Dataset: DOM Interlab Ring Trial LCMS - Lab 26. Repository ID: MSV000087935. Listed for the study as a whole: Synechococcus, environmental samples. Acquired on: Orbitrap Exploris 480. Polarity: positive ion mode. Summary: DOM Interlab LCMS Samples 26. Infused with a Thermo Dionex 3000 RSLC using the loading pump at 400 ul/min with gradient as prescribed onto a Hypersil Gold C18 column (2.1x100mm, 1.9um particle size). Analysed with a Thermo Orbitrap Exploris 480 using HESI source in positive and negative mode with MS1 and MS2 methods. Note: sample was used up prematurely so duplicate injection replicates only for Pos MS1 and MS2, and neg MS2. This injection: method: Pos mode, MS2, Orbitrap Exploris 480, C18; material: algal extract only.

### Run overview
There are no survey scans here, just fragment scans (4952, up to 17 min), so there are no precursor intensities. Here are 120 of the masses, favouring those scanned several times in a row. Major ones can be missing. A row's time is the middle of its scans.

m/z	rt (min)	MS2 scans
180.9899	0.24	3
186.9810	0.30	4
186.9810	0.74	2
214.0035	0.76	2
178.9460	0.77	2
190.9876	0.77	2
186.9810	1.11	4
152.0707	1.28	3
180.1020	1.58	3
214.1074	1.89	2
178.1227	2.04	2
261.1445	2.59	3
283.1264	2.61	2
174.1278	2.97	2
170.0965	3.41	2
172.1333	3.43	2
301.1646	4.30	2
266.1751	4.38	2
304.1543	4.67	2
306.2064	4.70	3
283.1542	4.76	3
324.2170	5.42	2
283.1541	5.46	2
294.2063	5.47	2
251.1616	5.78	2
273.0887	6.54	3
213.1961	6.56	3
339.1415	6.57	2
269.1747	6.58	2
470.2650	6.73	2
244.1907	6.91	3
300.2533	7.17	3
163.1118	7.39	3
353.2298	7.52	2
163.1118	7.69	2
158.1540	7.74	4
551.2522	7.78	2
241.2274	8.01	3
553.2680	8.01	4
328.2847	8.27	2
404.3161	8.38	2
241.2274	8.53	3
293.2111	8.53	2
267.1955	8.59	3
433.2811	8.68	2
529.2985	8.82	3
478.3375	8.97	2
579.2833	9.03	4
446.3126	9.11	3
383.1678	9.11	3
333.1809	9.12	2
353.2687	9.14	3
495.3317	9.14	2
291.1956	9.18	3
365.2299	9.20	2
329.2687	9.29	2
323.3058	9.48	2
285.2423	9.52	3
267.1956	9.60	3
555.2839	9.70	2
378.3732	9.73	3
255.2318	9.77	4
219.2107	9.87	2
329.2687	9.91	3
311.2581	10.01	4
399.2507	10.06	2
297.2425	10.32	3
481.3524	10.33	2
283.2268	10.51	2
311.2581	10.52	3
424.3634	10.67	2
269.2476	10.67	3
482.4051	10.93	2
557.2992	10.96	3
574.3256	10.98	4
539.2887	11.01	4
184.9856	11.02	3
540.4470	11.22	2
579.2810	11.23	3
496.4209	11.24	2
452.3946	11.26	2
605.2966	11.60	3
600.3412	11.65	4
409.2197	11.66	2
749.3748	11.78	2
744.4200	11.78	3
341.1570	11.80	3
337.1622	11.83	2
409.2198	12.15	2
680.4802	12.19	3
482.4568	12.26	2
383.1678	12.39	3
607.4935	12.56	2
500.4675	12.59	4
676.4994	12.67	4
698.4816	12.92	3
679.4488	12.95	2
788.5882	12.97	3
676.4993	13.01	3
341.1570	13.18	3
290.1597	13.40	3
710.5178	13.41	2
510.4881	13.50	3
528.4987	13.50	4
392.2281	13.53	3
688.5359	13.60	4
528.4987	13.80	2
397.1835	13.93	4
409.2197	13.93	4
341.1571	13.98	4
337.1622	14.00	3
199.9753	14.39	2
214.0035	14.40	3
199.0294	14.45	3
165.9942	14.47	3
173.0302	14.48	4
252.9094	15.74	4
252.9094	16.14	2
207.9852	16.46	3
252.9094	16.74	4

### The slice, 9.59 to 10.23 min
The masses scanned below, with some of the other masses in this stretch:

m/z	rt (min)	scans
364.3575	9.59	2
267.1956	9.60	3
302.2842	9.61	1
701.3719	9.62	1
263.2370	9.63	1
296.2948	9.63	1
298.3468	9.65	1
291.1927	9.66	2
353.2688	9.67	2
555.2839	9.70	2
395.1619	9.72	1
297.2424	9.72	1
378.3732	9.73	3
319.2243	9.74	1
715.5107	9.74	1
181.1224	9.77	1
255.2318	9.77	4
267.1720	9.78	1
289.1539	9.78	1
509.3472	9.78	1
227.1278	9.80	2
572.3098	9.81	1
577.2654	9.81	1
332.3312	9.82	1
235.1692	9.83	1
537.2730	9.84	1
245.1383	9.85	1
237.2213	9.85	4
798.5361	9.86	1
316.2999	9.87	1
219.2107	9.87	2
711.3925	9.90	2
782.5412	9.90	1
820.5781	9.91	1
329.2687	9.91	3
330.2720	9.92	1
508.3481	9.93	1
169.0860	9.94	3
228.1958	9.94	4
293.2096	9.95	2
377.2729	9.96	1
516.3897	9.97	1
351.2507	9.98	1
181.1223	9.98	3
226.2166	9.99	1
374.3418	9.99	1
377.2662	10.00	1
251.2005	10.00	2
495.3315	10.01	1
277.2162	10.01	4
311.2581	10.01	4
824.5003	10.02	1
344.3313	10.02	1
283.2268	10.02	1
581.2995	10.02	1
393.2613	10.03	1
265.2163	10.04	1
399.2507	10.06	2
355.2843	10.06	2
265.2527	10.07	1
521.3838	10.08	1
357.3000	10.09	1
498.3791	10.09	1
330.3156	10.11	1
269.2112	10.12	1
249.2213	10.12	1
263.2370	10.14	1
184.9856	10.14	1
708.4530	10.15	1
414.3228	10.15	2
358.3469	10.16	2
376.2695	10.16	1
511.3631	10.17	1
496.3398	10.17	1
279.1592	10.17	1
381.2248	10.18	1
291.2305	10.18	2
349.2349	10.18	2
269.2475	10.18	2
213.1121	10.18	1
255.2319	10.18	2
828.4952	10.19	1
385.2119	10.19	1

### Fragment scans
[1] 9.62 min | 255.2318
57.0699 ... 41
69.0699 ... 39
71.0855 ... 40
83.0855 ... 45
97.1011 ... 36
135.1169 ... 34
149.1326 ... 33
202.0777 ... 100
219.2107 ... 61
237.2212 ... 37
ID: Composition C16H31O2+; not identified further. Estimated probability 1.00. Class: Fatty Acyls.
Annotated peaks: 57.0699 C4H9+ | 69.0699 C5H9+ | 71.0855 C5H11+ | 83.0855 C6H11+ | 97.1011 C7H13+ | 135.1169 C10H15+ | 219.2107 C16H27+ (2 H2O lost) | 237.2212 C16H29O+ (H2O lost)

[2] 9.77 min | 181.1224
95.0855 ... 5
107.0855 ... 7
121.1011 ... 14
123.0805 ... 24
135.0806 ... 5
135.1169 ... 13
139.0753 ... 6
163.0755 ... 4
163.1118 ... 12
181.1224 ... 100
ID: Composition C11H17O2+; not identified further. Estimated probability 1.00.
Annotated peaks: 95.0855 C7H11+ (C4H6O2 lost) | 107.0855 C8H11+ (C3H6O2 lost) | 121.1011 C9H13+ (C2H4O2 lost) | 123.0805 C8H11O+ (C3H6O lost) | 135.0806 C9H11O+ (C2H6O lost) | 135.1169 C10H15+ (CH2O2 lost) | 139.0753 C8H11O2+ (C3H6 lost) | 163.1118 C11H15O+ (H2O lost) | 181.1224 C11H17O2+ precursor

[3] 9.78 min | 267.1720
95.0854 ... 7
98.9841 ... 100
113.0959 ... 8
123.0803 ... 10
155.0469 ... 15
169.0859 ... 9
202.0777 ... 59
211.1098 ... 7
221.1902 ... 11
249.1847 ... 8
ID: [M+H]+ of C12H27O4P; best candidate, uncertain: Tributyl phosphate, CCCCOP(=O)(OCCCC)OCCCC. Estimated probability 0.57. Class: Organic phosphoric acids and derivatives.
Annotated peaks: 95.0854 C7H11+ | 98.9841 H4O4P+ | 113.0959 C7H13O+ | 123.0803 C8H11O+ | 155.0469 C4H12O4P+ | 211.1098 C8H20O4P+ (C4H8 lost)
Ranked candidates for C12H27O4P [M+H]+: Tributyl phosphate, CCCCOP(=O)(OCCCC)OCCCC, p=57% | Triisobutyl phosphate, CC(C)COP(=O)(OCC(C)C)OCC(C)C, p=4% | none of these, p=39%

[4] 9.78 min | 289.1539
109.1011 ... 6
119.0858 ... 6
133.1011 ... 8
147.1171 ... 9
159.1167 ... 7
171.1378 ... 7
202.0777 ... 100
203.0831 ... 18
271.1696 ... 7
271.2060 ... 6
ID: Comes out with scan 3, and together they fit one molecule, C12H27O4P, as [M+H]+ there and [M+Na]+ here. That would make the ion C12H27NaO4P+.

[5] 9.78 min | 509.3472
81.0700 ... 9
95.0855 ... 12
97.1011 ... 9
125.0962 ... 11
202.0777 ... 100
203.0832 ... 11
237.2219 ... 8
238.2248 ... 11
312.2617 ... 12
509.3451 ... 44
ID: Tentative formulas, best first: C29H49O7+ 0.61. Top candidate: [M+H]+ of C29H48O7. Assuming C29H49O7+: assigned ions: 237.2219 C16H29O+, 125.0962 C8H13O+, 97.1011 C7H13+, 95.0855 C7H11+, 81.0700 C6H9+. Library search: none.

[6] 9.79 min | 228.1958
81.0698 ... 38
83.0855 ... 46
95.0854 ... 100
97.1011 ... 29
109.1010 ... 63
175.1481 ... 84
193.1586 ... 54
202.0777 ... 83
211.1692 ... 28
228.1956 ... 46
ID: Composition C13H26NO2+; not identified further. Estimated probability 1.00.
Annotated peaks: 81.0698 C6H9+ | 83.0855 C6H11+ | 95.0854 C7H11+ | 97.1011 C7H13+ | 109.1010 C8H13+ | 175.1481 C13H19+ (2 H2O + NH3 lost) | 193.1586 C13H21O+ (H2O + NH3 lost) | 211.1692 C13H23O2+ (NH3 lost) | 228.1956 C13H26NO2+ precursor

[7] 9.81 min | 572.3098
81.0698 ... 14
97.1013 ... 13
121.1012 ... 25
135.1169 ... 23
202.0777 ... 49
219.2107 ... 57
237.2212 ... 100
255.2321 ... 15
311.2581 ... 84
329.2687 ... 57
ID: Probably SQMG 16:1, C25H46O11S, as [M+NH4]+. Estimated probability 0.78.
Annotated peaks: 81.0698 C6H9+ | 97.1013 C7H13+ | 121.1012 C9H13+ | 135.1169 C10H15+ | 219.2107 C16H27+ | 237.2212 C16H29O+ | 255.2321 C16H31O2+ | 311.2581 C19H35O3+ | 329.2687 C19H37O4+

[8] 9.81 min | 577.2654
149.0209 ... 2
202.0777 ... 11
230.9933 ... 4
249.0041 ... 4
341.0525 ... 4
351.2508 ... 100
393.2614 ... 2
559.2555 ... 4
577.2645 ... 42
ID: Appears at about the same time as scan 7, and together they fit one molecule, C25H46O11S, as [M+NH4]+ there and [M+Na]+ here. The ion is then C25H46NaO11S+.
Annotated peaks: 351.2508 C19H36NaO4+ | 559.2555 C25H44NaO10S+ (H2O lost) | 577.2645 C25H46NaO11S+ precursor

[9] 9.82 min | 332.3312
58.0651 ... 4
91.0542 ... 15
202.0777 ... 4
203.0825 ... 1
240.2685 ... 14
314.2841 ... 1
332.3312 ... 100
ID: [M]+ of C23H42N: Benzyl-dimethyl-tetradecylammonium, CCCCCCCCCCCCCC[N+](C)(C)Cc1ccccc1, or an isomer much like it. Estimated probability 0.95. Class: Benzene and substituted derivatives.
Annotated peaks: 58.0651 C3H8N+ | 91.0542 C7H7+ | 240.2685 C16H34N+ (C7H8 lost) | 332.3312 C23H42N+ precursor

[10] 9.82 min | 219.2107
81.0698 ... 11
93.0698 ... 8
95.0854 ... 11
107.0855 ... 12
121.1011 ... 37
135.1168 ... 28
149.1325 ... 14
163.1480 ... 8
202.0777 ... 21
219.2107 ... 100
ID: Composition C16H27+; not identified further. May be an in-source fragment. Estimated probability 1.00.
Annotated peaks: 81.0698 C6H9+ | 93.0698 C7H9+ | 95.0854 C7H11+ | 107.0855 C8H11+ | 121.1011 C9H13+ (C7H14 lost) | 135.1168 C10H15+ (C6H12 lost) | 149.1325 C11H17+ (C5H10 lost) | 163.1480 C12H19+ (C4H8 lost) | 219.2107 C16H27+ precursor

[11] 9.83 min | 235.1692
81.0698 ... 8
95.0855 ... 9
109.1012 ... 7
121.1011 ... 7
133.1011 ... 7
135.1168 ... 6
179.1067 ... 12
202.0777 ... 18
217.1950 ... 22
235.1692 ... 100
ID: Likely formula C15H22O2 ([M+H]+, ion C15H23O2+). Estimated probability 1.00.
Annotated peaks: 81.0698 C6H9+ | 95.0855 C7H11+ | 109.1012 C8H13+ | 121.1011 C9H13+ | 133.1011 C10H13+ | 135.1168 C10H15+ | 179.1067 C11H15O2+ (C4H8 lost) | 235.1692 C15H23O2+ precursor
Ranked candidates for C15H22O2 [M+H]+: 3,5-Ditert-butyl-4-hydroxybenzaldehyde, CC(C)(C)c1cc(C=O)cc(C(C)(C)C)c1O, p=16% | 3,5-Di-tert-butylsalicylaldehyde, CC(C)(C)c1cc(C=O)c(O)c(C(C)(C)C)c1, p=4% | none of these, p=80%

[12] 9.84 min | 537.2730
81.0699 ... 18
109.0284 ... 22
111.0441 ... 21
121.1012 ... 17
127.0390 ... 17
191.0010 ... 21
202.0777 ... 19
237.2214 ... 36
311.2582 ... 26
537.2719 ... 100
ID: Comes out with scan 7, and the two masses fit one molecule, C25H46O11S, as [M+NH4]+ there and [M+H-H2O]+ here. So this ion is probably C25H45O10S+.
Annotated peaks: 81.0699 C6H9+ | 109.0284 C6H5O2+ | 111.0441 C6H7O2+ | 121.1012 C9H13+ | 127.0390 C6H7O3+ | 191.0010 C6H7O5S+ | 237.2214 C16H29O+ | 311.2582 C19H35O3+ | 537.2719 C25H45O10S+ precursor

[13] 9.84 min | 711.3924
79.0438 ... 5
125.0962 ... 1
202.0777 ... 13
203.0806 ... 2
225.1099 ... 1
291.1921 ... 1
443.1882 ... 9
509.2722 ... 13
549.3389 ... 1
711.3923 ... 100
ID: Small ions: 125.0962 C8H13O+. Formula: undetermined. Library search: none.

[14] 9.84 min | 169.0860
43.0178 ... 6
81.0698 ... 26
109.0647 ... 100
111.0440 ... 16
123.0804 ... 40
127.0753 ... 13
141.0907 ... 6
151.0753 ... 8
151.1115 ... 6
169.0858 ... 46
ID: Composition C9H13O3+; not identified further. May be an in-source fragment. Estimated probability 1.00.
Annotated peaks: 43.0178 C2H3O+ | 81.0698 C6H9+ (C3H4O3 lost) | 109.0647 C7H9O+ (C2H4O2 lost) | 111.0440 C6H7O2+ (C3H6O lost) | 123.0804 C8H11O+ (CH2O2 lost) | 127.0753 C7H11O2+ (C2H2O lost) | 141.0907 C8H13O2+ (CO lost) | 151.0753 C9H11O2+ (H2O lost) | 169.0858 C9H13O3+ precursor

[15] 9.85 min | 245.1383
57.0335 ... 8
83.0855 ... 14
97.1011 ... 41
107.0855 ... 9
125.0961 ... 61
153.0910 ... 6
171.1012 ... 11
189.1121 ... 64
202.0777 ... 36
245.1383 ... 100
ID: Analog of Diethyl 2-methyl-3-oxosuccinate (CCOC(=O)C(=O)C(C)C(=O)OCC); mass difference +42.0470, +C3H6. So [M+H]+ of C12H20O5. The formula is firmer than the structure.
Annotated peaks: 57.0335 C3H5O+ | 83.0855 C6H11+ | 97.1011 C7H13+ | 107.0855 C8H11+ | 125.0961 C8H13O+ | 153.0910 C9H13O2+ (C3H8O3 lost) | 171.1012 C9H15O3+ (C3H6O2 lost) | 189.1121 C9H17O4+ (C3H4O lost) | 245.1383 C12H21O5+ precursor

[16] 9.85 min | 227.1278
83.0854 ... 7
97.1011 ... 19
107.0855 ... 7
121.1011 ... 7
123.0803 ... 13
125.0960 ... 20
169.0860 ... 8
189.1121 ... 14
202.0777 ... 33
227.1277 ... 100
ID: Likely formula C12H18O4 ([M+H]+, ion C12H19O4+). Estimated probability 0.84.
Annotated peaks: 83.0854 C6H11+ | 97.1011 C7H13+ | 107.0855 C8H11+ | 121.1011 C9H13+ | 123.0803 C8H11O+ | 125.0960 C8H13O+ | 169.0860 C9H13O3+ (C3H6O lost) | 189.1121 C9H17O4+ (C3H2 lost) | 227.1277 C12H19O4+ precursor
Ranked candidates for C12H18O4 [M+H]+: C#CCOC(=O)CCCCCCCC(=O)O (in silico), p=10% | none of these, p=90%

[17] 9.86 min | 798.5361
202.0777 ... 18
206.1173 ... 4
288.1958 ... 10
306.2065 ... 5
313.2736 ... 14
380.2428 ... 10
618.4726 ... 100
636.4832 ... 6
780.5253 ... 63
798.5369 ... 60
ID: Best ion formula, uncertain: C43H76NO12+. Estimated probability 0.68.
Annotated peaks: 288.1958 C18H26NO2+ | 306.2065 C18H28NO3+ | 313.2736 C19H37O3+ | 380.2428 C21H34NO5+ | 618.4726 C37H64NO6+ | 636.4832 C37H66NO7+ | 780.5253 C43H74NO11+ (H2O lost) | 798.5369 C43H76NO12+ precursor

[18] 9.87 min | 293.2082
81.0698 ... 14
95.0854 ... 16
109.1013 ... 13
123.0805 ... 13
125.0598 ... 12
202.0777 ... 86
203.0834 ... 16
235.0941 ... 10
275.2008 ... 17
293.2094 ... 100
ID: Composition C16H30NaO3+; not identified further. This ion alone may not settle the call.

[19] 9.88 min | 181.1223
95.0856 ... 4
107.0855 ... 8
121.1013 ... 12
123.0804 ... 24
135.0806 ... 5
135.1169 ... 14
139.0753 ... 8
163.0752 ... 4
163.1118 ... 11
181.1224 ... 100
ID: Composition C11H17O2+; not identified further. Estimated probability 1.00.
Annotated peaks: 95.0856 C7H11+ (C4H6O2 lost) | 107.0855 C8H11+ (C3H6O2 lost) | 121.1013 C9H13+ (C2H4O2 lost) | 123.0804 C8H11O+ (C3H6O lost) | 135.0806 C9H11O+ (C2H6O lost) | 135.1169 C10H15+ (CH2O2 lost) | 139.0753 C8H11O2+ (C3H6 lost) | 163.1118 C11H15O+ (H2O lost) | 181.1224 C11H17O2+ precursor

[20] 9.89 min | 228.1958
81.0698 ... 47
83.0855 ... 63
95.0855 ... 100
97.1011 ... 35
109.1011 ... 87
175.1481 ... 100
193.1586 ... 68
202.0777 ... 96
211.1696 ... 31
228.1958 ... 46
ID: Composition C13H26NO2+; not identified further. Estimated probability 1.00.
Annotated peaks: 81.0698 C6H9+ | 83.0855 C6H11+ | 95.0855 C7H11+ | 97.1011 C7H13+ | 109.1011 C8H13+ | 175.1481 C13H19+ (2 H2O + NH3 lost) | 193.1586 C13H21O+ (H2O + NH3 lost) | 211.1696 C13H23O2+ (NH3 lost) | 228.1958 C13H26NO2+ precursor

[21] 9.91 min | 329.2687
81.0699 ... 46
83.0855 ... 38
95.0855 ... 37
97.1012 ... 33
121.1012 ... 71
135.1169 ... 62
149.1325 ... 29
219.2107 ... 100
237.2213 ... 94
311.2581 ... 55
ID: Composition C19H37O4+; not identified further. Estimated probability 1.00. Class: Glycerolipids.
Annotated peaks: 81.0699 C6H9+ | 83.0855 C6H11+ | 95.0855 C7H11+ | 97.1012 C7H13+ | 121.1012 C9H13+ | 135.1169 C10H15+ | 149.1325 C11H17+ | 219.2107 C16H27+ | 237.2213 C16H29O+ (C3H8O3 lost) | 311.2581 C19H35O3+ (H2O lost)

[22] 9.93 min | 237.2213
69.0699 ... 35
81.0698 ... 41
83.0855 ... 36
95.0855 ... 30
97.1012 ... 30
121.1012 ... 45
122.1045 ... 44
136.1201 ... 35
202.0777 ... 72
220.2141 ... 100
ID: Composition C16H29O+; not identified further. May be an in-source fragment. Some main peaks are unassigned, so the spectrum may be mixed.

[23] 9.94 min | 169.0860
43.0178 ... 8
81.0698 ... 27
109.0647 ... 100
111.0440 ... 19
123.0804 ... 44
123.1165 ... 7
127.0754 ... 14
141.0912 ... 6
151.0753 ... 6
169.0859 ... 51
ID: Composition C9H13O3+; not identified further. Estimated probability 1.00.
Annotated peaks: 43.0178 C2H3O+ | 81.0698 C6H9+ (C3H4O3 lost) | 109.0647 C7H9O+ (C2H4O2 lost) | 111.0440 C6H7O2+ (C3H6O lost) | 123.0804 C8H11O+ (CH2O2 lost) | 127.0754 C7H11O2+ (C2H2O lost) | 141.0912 C8H13O2+ (CO lost) | 151.0753 C9H11O2+ (H2O lost) | 169.0859 C9H13O3+ precursor

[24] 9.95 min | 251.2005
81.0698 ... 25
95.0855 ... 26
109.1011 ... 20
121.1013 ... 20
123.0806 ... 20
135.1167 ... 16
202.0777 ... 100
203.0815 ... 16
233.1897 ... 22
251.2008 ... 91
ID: Likely formula C16H26O2 ([M+H]+, ion C16H27O2+). Estimated probability 0.89.
Annotated peaks: 81.0698 C6H9+ | 95.0855 C7H11+ | 109.1011 C8H13+ | 121.1013 C9H13+ | 123.0806 C8H11O+ | 135.1167 C10H15+ | 233.1897 C16H25O+ (H2O lost) | 251.2008 C16H27O2+ precursor
Ranked candidates for C16H26O2 [M+H]+: Sclareolide, CC1(C)CCCC2(C)C1CCC1(C)OC(=O)CC12, p=5% | none of these, p=95%

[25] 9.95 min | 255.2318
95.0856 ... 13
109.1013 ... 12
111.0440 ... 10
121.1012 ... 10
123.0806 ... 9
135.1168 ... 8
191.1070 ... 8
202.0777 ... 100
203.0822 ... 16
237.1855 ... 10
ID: Likely formula C16H30O2 ([M+H]+, ion C16H31O2+). Some main peaks are unassigned, so the spectrum may be mixed.

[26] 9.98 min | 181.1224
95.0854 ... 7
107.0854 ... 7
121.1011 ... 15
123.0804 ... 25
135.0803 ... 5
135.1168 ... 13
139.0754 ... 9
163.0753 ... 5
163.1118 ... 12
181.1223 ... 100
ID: Composition C11H17O2+; not identified further. Estimated probability 1.00.
Annotated peaks: 95.0854 C7H11+ (C4H6O2 lost) | 107.0854 C8H11+ (C3H6O2 lost) | 121.1011 C9H13+ (C2H4O2 lost) | 123.0804 C8H11O+ (C3H6O lost) | 135.0803 C9H11O+ (C2H6O lost) | 135.1168 C10H15+ (CH2O2 lost) | 139.0754 C8H11O2+ (C3H6 lost) | 163.1118 C11H15O+ (H2O lost) | 181.1223 C11H17O2+ precursor

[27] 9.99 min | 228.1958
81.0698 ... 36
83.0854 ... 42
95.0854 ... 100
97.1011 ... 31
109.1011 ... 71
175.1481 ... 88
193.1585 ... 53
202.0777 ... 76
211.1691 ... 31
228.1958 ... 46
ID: Composition C13H26NO2+; not identified further. Estimated probability 1.00. Class: Fatty Acyls.
Annotated peaks: 81.0698 C6H9+ | 83.0854 C6H11+ | 95.0854 C7H11+ | 97.1011 C7H13+ | 109.1011 C8H13+ | 175.1481 C13H19+ (2 H2O + NH3 lost) | 193.1585 C13H21O+ (H2O + NH3 lost) | 211.1691 C13H23O2+ (NH3 lost) | 228.1958 C13H26NO2+ precursor

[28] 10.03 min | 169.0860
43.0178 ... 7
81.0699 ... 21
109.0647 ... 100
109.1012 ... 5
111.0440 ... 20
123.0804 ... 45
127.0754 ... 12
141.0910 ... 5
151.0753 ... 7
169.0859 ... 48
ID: Likely formula C9H12O3 ([M+H]+, ion C9H13O3+). Estimated probability 0.83.
Annotated peaks: 43.0178 C2H3O+ | 81.0699 C6H9+ (C3H4O3 lost) | 109.0647 C7H9O+ (C2H4O2 lost) | 111.0440 C6H7O2+ (C3H6O lost) | 123.0804 C8H11O+ (CH2O2 lost) | 127.0754 C7H11O2+ (C2H2O lost) | 141.0910 C8H13O2+ (CO lost) | 151.0753 C9H11O2+ (H2O lost) | 169.0859 C9H13O3+ precursor
Ranked candidates for C9H12O3 [M+H]+: 3-methyl-2-(3-oxobutyl)-2H-furan-5-one, CC(=O)CCC1OC(=O)C=C1C, p=27% | 3,5-dimethyl-5-(2-oxopropyl)furan-2-one, CC(=O)CC1(C)C=C(C)C(=O)O1, p=14% | CC(=O)CCC1=C(C)COC1=O (in silico), p=5% | none of these, p=54%

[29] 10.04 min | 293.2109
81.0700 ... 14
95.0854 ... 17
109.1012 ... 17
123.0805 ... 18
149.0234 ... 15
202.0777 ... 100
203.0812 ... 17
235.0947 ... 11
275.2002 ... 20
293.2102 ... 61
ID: Composition C18H29O3+; not identified further.

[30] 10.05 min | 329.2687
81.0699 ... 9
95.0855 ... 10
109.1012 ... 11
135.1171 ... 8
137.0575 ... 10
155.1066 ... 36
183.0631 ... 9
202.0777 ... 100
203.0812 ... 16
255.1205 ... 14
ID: Composition C19H37O4+; not identified further. Some main peaks are unassigned, so the spectrum may be mixed.

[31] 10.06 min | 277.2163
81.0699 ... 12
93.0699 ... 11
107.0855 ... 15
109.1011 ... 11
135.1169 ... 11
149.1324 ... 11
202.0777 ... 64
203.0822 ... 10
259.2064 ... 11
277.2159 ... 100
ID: Composition C18H29O2+; not identified further. Estimated probability 1.00.
Annotated peaks: 81.0699 C6H9+ | 93.0699 C7H9+ | 107.0855 C8H11+ | 109.1011 C8H13+ | 135.1169 C10H15+ | 149.1324 C11H17+ | 259.2064 C18H27O+ (H2O lost) | 277.2159 C18H29O2+ precursor

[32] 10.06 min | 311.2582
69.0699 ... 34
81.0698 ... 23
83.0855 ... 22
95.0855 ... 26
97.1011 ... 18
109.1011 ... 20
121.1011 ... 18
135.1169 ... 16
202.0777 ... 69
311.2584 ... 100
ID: Composition C19H35O3+; not identified further. Estimated probability 1.00. Class: Glycerolipids.
Annotated peaks: 69.0699 C5H9+ | 81.0698 C6H9+ | 83.0855 C6H11+ | 95.0855 C7H11+ | 97.1011 C7H13+ | 109.1011 C8H13+ | 121.1011 C9H13+ | 135.1169 C10H15+ | 311.2584 C19H35O3+ precursor

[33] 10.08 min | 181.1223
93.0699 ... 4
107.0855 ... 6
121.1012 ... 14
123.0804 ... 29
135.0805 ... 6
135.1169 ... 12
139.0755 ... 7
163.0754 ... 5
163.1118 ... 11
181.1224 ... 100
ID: Composition C11H17O2+; not identified further. Estimated probability 1.00.
Annotated peaks: 93.0699 C7H9+ (C4H8O2 lost) | 107.0855 C8H11+ (C3H6O2 lost) | 121.1012 C9H13+ (C2H4O2 lost) | 123.0804 C8H11O+ (C3H6O lost) | 135.0805 C9H11O+ (C2H6O lost) | 135.1169 C10H15+ (CH2O2 lost) | 139.0755 C8H11O2+ (C3H6 lost) | 163.1118 C11H15O+ (H2O lost) | 181.1224 C11H17O2+ precursor

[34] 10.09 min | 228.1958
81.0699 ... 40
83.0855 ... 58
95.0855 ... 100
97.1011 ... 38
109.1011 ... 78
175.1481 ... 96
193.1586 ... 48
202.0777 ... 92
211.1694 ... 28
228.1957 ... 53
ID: Composition C13H26NO2+; not identified further. Estimated probability 1.00.
Annotated peaks: 81.0699 C6H9+ | 83.0855 C6H11+ | 95.0855 C7H11+ | 97.1011 C7H13+ | 109.1011 C8H13+ | 175.1481 C13H19+ (2 H2O + NH3 lost) | 193.1586 C13H21O+ (H2O + NH3 lost) | 211.1694 C13H23O2+ (NH3 lost) | 228.1957 C13H26NO2+ precursor

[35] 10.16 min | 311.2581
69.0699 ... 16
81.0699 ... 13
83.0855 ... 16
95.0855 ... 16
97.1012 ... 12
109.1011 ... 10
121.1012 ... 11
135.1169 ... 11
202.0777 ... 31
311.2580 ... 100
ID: Composition C19H35O3+; not identified further. Estimated probability 1.00.
Annotated peaks: 69.0699 C5H9+ | 81.0699 C6H9+ | 83.0855 C6H11+ | 95.0855 C7H11+ | 97.1012 C7H13+ | 109.1011 C8H13+ | 121.1012 C9H13+ | 135.1169 C10H15+ | 311.2580 C19H35O3+ precursor

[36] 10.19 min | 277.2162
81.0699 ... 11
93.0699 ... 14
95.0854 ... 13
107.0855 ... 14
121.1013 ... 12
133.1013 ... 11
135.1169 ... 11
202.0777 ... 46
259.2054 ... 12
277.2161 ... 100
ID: Composition C18H29O2+; not identified further. Estimated probability 1.00.
Annotated peaks: 81.0699 C6H9+ | 93.0699 C7H9+ | 95.0854 C7H11+ | 107.0855 C8H11+ | 121.1013 C9H13+ | 133.1013 C10H13+ | 135.1169 C10H15+ | 259.2054 C18H27O+ (H2O lost) | 277.2161 C18H29O2+ precursor

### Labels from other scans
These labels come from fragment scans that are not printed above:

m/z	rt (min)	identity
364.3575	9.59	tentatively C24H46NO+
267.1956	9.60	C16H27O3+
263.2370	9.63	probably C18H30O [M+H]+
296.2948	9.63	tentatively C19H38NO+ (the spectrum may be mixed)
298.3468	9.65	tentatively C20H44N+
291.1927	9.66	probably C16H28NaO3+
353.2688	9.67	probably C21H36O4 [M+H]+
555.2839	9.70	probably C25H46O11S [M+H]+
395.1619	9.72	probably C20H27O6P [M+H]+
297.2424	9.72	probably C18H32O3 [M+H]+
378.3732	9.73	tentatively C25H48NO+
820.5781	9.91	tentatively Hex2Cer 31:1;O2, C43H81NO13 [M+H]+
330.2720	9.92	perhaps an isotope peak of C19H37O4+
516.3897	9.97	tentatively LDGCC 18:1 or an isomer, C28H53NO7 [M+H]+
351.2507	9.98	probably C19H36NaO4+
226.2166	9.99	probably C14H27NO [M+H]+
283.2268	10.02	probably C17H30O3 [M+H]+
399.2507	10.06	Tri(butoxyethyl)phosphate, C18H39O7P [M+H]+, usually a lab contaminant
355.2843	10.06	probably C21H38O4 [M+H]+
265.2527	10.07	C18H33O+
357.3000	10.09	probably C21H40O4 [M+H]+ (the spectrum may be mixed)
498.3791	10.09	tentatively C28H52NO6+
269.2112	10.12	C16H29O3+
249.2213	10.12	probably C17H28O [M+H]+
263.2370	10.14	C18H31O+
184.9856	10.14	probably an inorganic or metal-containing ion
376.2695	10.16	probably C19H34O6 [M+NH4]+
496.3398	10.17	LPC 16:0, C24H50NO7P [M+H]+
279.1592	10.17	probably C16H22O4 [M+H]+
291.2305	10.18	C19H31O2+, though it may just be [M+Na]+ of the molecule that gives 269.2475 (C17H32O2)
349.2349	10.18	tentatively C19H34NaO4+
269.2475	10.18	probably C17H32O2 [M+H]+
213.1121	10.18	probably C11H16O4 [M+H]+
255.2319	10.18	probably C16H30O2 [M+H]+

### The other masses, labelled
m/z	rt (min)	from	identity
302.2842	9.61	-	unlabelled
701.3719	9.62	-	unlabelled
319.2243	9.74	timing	probably [M+Na]+ of the molecule that gives 297.2424 (C18H32O3)
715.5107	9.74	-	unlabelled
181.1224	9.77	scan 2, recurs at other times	C11H17O2+ (perhaps background, or a peak's tail)
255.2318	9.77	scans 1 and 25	probably C16H30O2 [M+H]+ (the spectrum may be mixed)
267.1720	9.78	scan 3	tentatively Tributyl phosphate, C12H27O4P [M+H]+, usually a lab contaminant
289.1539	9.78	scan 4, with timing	probably [M+Na]+ of the molecule that gives 267.1720 (tentatively Tributyl phosphate), usually a lab contaminant
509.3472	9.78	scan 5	unlabelled
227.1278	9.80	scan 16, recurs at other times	probably C12H18O4 [M+H]+ (perhaps background, or a peak's tail)
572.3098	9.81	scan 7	likely SQMG 16:1, C25H46O11S [M+NH4]+
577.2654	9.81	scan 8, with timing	probably [M+Na]+ of the molecule that gives 572.3098 (likely SQMG 16:1)
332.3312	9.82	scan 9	Benzyl-dimethyl-tetradecylammonium or an isomer, C23H42N [M]+, usually a lab contaminant
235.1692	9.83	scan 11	probably C15H22O2 [M+H]+
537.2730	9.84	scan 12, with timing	probably [M+H-H2O]+ of the molecule that gives 572.3098 (likely SQMG 16:1)
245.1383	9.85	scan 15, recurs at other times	probably C12H20O5 [M+H]+ (perhaps background, or a peak's tail)
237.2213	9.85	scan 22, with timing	probably [M+H-H2O]+ of the molecule that gives 255.2318 (C16H30O2)
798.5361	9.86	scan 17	tentatively C43H76NO12+
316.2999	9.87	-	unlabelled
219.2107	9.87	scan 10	C16H27+
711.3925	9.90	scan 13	unlabelled
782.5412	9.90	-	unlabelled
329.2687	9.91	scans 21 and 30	C19H37O4+
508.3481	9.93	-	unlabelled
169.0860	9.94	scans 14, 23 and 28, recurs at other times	probably C9H12O3 [M+H]+ (perhaps background, or a peak's tail)
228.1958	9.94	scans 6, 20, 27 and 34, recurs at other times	C13H26NO2+ (perhaps background, or a peak's tail)
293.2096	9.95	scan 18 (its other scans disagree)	probably C16H30NaO3+
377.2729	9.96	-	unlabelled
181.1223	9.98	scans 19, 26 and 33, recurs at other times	C11H17O2+ (perhaps background, or a peak's tail)
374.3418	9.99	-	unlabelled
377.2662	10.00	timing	probably [M+Na]+ of the molecule that gives 355.2843 (C21H38O4)
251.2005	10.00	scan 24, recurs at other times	probably C16H26O2 [M+H]+ (perhaps background, or a peak's tail)
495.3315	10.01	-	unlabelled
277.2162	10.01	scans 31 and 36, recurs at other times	C18H29O2+ (perhaps background, or a peak's tail)
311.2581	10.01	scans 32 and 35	C19H35O3+
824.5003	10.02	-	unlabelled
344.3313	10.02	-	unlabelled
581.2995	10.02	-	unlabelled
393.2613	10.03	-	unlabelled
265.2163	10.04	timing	probably [M+H-H2O]+ of the molecule that gives 283.2268 (C17H30O3)
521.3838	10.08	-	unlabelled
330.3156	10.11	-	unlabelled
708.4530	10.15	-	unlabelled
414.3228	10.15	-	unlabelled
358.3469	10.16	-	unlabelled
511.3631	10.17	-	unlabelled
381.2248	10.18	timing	probably [M+Na]+ of the molecule that gives 376.2695 (C19H34O6)
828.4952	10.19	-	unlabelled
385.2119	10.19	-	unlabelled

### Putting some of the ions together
- At 9.72 min, 2 masses probably come from one molecule, C18H32O3: 297.2424 [M+H]+ and 319.2243 [M+Na]+.
- At 9.77 min, 2 masses probably come from one molecule, C16H30O2: 255.2318 [M+H]+ and 237.2213 [M+H-H2O]+.
- At 9.78 min, 2 masses probably come from one molecule, tentatively Tributyl phosphate (C12H27O4P), usually a lab contaminant: 267.1720 [M+H]+ and 289.1539 [M+Na]+.
- At 9.81 min, 3 masses probably come from one molecule, likely SQMG 16:1 (C25H46O11S): 572.3098 [M+NH4]+, 577.2654 [M+Na]+ and 537.2730 [M+H-H2O]+.
- At 10.02 min, 2 masses probably come from one molecule, C17H30O3: 283.2268 [M+H]+ and 265.2163 [M+H-H2O]+.
- At 10.06 min, 2 masses probably come from one molecule, C21H38O4: 355.2843 [M+H]+ and 377.2662 [M+Na]+.
- At 10.16 min, 2 masses probably come from one molecule, C19H34O6: 376.2695 [M+NH4]+ and 381.2248 [M+Na]+.